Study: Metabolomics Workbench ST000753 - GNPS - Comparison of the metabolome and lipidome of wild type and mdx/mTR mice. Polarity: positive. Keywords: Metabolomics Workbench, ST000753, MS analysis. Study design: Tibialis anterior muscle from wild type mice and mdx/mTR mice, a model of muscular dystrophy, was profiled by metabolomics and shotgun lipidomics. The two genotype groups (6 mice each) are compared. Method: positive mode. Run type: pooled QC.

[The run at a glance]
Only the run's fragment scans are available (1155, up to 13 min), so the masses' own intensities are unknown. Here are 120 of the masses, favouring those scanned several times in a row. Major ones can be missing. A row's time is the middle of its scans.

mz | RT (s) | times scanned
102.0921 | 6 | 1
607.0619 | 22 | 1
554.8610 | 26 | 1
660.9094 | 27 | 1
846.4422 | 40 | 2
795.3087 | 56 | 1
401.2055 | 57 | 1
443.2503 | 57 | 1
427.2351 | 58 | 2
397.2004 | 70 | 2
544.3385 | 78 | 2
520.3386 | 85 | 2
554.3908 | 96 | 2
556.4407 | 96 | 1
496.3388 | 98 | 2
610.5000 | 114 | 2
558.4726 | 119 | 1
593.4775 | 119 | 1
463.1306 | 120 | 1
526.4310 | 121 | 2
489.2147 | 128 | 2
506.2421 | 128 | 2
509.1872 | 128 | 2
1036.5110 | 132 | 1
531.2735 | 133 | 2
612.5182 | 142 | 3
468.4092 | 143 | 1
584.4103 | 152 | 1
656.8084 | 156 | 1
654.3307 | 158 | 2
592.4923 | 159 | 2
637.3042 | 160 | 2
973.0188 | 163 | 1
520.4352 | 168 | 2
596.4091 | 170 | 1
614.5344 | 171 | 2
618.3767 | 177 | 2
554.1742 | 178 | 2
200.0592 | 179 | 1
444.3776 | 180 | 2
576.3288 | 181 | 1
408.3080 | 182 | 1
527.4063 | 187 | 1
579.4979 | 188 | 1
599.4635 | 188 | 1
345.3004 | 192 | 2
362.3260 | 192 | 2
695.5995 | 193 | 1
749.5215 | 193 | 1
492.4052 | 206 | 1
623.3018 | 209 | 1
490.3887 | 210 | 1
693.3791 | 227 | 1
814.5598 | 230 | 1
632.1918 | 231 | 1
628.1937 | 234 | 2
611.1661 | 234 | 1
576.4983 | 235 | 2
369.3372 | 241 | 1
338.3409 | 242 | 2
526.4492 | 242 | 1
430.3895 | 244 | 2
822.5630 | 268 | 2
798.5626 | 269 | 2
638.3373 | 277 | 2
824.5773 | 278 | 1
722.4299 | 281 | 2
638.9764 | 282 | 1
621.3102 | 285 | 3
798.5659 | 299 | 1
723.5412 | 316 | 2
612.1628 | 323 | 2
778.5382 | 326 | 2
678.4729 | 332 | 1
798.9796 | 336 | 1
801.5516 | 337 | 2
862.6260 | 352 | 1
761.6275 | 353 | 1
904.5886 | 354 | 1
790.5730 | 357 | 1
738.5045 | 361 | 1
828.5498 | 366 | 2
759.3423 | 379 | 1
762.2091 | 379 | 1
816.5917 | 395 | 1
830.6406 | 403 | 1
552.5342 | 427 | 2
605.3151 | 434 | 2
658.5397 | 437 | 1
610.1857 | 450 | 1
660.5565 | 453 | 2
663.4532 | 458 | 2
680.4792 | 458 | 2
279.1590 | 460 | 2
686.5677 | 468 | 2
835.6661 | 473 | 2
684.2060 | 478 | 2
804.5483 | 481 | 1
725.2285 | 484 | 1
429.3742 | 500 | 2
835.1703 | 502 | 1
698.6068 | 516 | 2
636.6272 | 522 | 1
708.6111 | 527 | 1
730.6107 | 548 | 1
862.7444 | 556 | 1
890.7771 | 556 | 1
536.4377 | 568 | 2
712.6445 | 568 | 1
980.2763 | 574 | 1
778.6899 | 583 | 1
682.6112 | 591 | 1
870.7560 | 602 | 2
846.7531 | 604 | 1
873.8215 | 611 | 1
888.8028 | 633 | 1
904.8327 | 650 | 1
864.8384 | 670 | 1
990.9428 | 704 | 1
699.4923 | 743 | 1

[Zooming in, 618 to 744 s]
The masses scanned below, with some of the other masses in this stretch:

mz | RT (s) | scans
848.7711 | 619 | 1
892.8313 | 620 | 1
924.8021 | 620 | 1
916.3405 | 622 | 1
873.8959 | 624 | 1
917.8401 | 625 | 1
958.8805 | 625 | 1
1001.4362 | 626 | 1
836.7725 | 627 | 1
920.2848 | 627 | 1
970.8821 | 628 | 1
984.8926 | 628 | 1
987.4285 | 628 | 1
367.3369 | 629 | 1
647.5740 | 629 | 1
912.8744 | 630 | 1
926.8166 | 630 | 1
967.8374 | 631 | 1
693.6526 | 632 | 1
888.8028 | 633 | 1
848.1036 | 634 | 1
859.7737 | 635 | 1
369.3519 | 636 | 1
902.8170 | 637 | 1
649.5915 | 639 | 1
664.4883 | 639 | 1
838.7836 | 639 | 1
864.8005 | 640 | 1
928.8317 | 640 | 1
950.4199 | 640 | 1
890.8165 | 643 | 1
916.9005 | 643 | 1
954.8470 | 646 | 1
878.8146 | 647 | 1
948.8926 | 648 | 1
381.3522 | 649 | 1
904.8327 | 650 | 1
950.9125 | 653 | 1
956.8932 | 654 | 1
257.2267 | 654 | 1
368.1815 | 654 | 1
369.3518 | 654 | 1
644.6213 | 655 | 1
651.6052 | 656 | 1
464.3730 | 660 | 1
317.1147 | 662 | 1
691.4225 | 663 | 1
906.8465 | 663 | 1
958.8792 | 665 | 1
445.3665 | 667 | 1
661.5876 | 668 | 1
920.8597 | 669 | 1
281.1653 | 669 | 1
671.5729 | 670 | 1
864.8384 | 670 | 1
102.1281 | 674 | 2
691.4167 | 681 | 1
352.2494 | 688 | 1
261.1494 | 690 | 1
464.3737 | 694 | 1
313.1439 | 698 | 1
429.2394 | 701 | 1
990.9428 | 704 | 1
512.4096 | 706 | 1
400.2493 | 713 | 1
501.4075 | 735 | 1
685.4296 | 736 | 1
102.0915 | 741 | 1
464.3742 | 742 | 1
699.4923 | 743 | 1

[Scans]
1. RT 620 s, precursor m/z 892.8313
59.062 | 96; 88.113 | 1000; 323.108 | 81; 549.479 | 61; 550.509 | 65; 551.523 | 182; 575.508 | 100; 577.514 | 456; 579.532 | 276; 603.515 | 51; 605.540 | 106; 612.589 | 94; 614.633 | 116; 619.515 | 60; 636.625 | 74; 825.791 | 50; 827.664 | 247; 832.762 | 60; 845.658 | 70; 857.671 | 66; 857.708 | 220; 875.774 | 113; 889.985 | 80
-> Tentative composition C56H110NO6+. A better scan would help confirm this.
Assigned peaks: 579.532 C37H71O4+; 605.540 C38H71NO4+•; 612.589 C38H78NO4+; 636.625 C41H82NO3+; 825.791 C52H105O6+ (C4H5N lost)

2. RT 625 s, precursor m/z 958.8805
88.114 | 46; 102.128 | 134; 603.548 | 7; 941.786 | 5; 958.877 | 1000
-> Tentative composition C61H116NO6+. A better scan would help confirm this.

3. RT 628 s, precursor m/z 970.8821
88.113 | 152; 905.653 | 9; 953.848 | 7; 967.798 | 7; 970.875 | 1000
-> Tentative composition C62H116NO6+.
Assigned peaks: 953.848 C62H113O6+ (NH3 lost); 970.875 precursor

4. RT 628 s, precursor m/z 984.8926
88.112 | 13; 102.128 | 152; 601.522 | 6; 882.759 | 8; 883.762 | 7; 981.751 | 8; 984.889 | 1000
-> Tentative composition C63H118NO6+. Class: Glycerolipids. A better scan would help confirm this.
Assigned peaks: 601.522 C39H69O4+; 984.889 precursor

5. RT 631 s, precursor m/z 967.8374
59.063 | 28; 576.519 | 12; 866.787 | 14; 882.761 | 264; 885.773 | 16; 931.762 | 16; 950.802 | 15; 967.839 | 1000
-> Tentative composition C61H111N2O6+. Another ion of the same compound would help confirm this.

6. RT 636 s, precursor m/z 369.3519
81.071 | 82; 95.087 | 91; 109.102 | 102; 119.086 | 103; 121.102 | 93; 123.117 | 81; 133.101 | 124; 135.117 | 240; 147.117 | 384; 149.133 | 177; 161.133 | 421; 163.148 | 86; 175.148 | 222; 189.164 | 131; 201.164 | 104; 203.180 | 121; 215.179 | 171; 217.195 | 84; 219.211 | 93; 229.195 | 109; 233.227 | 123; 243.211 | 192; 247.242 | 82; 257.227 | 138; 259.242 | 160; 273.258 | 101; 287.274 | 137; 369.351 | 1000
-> The ion is C27H45+. Class: Steroids and steroid derivatives.
Assigned peaks: 109.102 C8H13+; 119.086 C9H11+; 121.102 C9H13+; 123.117 C9H15+; 133.101 C10H13+; 135.117 C10H15+; 147.117 C11H15+; 149.133 C11H17+; 161.133 C12H17+; 163.148 C12H19+; 175.148 C13H19+ (C14H26 lost); 189.164 C14H21+ (C13H24 lost); 201.164 C15H21+ (C12H24 lost); 203.180 C15H23+ (C12H22 lost); 215.179 C16H23+ (C11H22 lost); 217.195 C16H25+ (C11H20 lost); 219.211 C16H27+ (C11H18 lost); 229.195 C17H25+ (C10H20 lost); 233.227 C17H29+ (C10H16 lost); 243.211 C18H27+ (C9H18 lost); 247.242 C18H31+ (C9H14 lost); 257.227 C19H29+ (C8H16 lost); 259.242 C19H31+ (C8H14 lost); 273.258 C20H33+ (C7H12 lost); 287.274 C21H35+ (C6H10 lost); 369.351 precursor

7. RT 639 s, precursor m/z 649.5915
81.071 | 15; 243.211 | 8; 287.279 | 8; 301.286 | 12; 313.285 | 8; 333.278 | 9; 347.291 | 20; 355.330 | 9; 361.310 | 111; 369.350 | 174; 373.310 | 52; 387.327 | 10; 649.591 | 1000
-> Tentatively the lipid CE 18:2 (C45H76O2, [M+H]+).
Assigned peaks: 81.071 C6H9+; 243.211 C18H27+; 333.278 C22H37O2+; 361.310 C24H41O2+; 369.350 C27H45+; 373.310 C25H41O2+; 387.327 C26H43O2+; 649.591 precursor

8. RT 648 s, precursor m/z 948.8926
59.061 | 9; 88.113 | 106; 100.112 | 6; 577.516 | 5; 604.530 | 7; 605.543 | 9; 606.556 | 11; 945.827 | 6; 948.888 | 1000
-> Fragments with one fitting formula: 100.112 C6H14N+, 88.113 C5H14N+, 59.061 C2H7N2+.

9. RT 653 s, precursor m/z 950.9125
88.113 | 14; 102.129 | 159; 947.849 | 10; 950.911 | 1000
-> Tentative composition C60H120NO6+.

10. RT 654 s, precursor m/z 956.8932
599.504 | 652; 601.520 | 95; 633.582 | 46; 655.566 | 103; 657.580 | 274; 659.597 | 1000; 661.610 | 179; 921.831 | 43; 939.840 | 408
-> Tentative composition C62H118NO5+.
Assigned peaks: 601.520 C39H69O4+; 633.582 C41H77O4+; 657.580 C43H77O4+; 659.597 C43H79O4+; 661.610 C43H81O4+

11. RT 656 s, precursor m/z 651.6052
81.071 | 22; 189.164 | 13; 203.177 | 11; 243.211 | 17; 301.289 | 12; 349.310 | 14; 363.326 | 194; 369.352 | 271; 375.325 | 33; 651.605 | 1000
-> Tentatively the lipid CE 18:1 (C45H78O2, [M+H]+).
Assigned peaks: 81.071 C6H9+; 189.164 C14H21+; 243.211 C18H27+; 301.289 C22H37+; 349.310 C23H41O2+; 363.326 C24H43O2+; 369.352 C27H45+; 375.325 C25H43O2+; 651.605 precursor

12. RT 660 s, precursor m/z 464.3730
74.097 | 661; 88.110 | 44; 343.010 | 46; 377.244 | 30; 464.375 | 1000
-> Tentative composition C28H50NO4+. Class: Steroids and steroid derivatives.
Assigned peaks: 74.097 C4H12N+; 464.375 precursor

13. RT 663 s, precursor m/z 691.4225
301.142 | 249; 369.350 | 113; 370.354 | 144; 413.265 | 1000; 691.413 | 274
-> Tentative composition C40H60NaO8+.
Assigned peaks: 413.265 C24H38NaO4+; 691.413 precursor

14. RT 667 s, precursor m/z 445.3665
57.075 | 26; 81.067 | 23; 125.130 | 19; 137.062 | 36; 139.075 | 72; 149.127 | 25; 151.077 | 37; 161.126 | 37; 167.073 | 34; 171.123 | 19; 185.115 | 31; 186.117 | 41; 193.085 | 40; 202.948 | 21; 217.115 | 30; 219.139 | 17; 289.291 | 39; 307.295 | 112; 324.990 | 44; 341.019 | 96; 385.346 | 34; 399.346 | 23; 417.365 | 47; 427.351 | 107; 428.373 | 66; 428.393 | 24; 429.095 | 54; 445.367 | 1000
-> Tentative composition C29H49O3+.

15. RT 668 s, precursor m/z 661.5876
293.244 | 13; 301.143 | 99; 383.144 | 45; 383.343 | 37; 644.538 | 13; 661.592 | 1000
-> Tentative composition C44H78NaO2+. Another ion of the same compound would help confirm this.

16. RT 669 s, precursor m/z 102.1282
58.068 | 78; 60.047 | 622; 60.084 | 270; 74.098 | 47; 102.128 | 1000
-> Tentative composition C6H16N+.

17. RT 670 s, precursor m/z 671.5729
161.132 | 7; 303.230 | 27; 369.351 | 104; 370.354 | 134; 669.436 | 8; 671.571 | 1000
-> Tentative composition C45H76NaO2+.

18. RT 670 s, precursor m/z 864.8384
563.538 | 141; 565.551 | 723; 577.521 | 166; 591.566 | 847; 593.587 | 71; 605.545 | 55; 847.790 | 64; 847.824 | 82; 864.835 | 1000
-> The ion is C55H110NO5+. A better scan would help confirm this.

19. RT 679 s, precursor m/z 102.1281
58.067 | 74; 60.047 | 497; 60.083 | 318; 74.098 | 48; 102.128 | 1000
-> Tentative composition C6H16N+.

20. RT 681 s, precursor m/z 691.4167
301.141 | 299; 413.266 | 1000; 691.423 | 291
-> Tentative composition C40H60NaO8+.
Assigned peaks: 301.141 C16H22NaO4+; 691.423 precursor

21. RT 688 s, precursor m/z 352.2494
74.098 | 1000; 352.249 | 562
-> The ion is C20H34NO4+. A better scan would help confirm this.

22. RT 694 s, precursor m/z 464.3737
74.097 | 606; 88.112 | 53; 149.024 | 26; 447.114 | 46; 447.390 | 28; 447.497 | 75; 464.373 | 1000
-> Tentative composition C28H50NO4+. Class: Steroids and steroid derivatives. A better scan would help confirm this.
Assigned peaks: 74.097 C4H12N+; 88.112 C5H14N+; 149.024 C8H5O3+; 464.373 precursor

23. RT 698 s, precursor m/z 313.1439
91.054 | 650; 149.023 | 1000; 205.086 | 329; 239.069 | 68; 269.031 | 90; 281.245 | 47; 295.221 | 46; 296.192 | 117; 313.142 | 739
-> Ranked ion formulas (unconfirmed): C19H21O4+ 0.71. If right, neutral C19H20O4, [M+H]+. Assuming C19H21O4+: assigned product ions: 205.086 C12H13O3+, 149.023 C8H5O3+, 91.054 C7H7+.

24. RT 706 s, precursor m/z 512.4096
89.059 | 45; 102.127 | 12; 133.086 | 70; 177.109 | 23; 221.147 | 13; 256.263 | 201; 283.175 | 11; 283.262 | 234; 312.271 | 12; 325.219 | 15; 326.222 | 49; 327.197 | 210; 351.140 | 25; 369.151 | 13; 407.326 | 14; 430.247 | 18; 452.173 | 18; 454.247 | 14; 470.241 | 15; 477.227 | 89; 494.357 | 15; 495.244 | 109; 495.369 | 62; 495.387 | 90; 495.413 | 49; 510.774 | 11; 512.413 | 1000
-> Tentative composition C33H54NO3+.
Assigned peaks: 102.127 C6H16N+; 256.263 C16H34NO+; 283.262 C18H35O2+; 327.197 C21H27O3+ (C12H27N lost); 512.413 precursor

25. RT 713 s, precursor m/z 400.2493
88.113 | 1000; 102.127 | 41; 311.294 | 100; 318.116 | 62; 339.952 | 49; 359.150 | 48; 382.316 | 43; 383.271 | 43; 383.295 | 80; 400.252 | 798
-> Ranked ion formulas (unconfirmed): C24H34NO4+ 0.08. Fragments with one fitting formula: 88.113 C5H14N+.

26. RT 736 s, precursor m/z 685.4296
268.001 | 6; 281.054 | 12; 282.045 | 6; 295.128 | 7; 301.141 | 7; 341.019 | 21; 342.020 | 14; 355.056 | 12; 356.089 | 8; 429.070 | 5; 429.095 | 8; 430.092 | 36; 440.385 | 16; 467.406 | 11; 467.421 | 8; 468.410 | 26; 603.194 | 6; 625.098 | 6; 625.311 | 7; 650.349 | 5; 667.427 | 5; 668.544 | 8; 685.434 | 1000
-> Tentative composition C42H63NaO4P+. Another ion of the same compound would help confirm this.

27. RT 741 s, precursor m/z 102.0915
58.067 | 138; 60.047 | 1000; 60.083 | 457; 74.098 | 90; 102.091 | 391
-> Tentative composition C5H12NO+.

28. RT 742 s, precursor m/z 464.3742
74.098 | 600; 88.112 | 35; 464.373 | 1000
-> Tentative composition C28H50NO4+. A better scan would help confirm this.

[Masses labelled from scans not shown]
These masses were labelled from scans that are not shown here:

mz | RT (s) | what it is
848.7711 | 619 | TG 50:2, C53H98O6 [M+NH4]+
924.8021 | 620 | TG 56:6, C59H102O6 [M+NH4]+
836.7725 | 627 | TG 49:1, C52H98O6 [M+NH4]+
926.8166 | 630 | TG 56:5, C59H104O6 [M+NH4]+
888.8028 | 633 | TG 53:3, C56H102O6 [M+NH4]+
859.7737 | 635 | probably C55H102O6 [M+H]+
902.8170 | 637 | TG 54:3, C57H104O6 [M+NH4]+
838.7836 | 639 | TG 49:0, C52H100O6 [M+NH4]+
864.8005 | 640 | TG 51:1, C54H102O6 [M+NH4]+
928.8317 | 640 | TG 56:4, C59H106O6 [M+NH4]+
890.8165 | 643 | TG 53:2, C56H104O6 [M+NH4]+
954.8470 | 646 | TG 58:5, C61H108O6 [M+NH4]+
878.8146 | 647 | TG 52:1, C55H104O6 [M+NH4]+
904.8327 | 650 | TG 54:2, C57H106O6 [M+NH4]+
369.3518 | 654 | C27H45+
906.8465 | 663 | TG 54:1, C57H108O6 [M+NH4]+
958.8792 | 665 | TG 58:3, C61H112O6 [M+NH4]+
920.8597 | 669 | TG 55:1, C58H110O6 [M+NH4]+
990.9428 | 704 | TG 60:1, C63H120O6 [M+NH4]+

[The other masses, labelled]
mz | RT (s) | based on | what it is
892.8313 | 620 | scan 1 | tentatively C56H110NO6+
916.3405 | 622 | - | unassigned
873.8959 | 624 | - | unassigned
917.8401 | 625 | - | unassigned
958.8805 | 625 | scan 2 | tentatively C61H116NO6+
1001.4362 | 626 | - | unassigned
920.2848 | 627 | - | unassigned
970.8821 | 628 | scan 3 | tentatively C62H116NO6+
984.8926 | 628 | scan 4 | tentatively C63H118NO6+
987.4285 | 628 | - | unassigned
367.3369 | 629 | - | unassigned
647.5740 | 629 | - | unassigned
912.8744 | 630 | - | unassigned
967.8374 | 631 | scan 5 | tentatively C61H111N2O6+
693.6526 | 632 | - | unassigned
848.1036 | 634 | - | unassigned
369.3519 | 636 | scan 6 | C27H45+
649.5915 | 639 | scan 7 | tentatively CE 18:2, C45H76O2 [M+H]+
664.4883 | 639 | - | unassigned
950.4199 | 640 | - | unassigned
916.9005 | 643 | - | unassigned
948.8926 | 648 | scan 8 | unassigned
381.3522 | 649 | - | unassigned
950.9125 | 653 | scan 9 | tentatively C60H120NO6+
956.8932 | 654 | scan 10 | tentatively C62H118NO5+
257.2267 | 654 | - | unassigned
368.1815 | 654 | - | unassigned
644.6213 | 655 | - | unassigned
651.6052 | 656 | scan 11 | tentatively CE 18:1, C45H78O2 [M+H]+
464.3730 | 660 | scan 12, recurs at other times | tentatively C28H50NO4+ (perhaps background, or a peak's tail)
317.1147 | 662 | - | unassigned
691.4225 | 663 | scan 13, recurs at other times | tentatively C40H60NaO8+ (perhaps background, or a peak's tail)
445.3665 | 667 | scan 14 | tentatively C29H49O3+
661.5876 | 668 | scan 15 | tentatively C44H78NaO2+
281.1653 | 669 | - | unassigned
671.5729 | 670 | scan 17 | tentatively C45H76NaO2+
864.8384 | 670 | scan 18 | probably C55H110NO5+
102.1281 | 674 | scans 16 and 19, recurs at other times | tentatively C6H16N+ (perhaps background, or a peak's tail)
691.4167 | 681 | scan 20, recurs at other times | tentatively C40H60NaO8+ (perhaps background, or a peak's tail)
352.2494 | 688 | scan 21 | probably C20H34NO4+
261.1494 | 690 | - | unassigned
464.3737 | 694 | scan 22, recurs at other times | tentatively C28H50NO4+ (perhaps background, or a peak's tail)
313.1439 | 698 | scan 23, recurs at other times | unassigned (perhaps background, or a peak's tail)
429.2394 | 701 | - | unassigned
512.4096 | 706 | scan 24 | tentatively C33H54NO3+
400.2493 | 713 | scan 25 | unassigned
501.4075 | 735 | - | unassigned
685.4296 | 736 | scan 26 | tentatively C42H63NaO4P+
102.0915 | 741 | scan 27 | tentatively C5H12NO+
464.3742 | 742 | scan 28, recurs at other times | tentatively C28H50NO4+ (perhaps background, or a peak's tail)
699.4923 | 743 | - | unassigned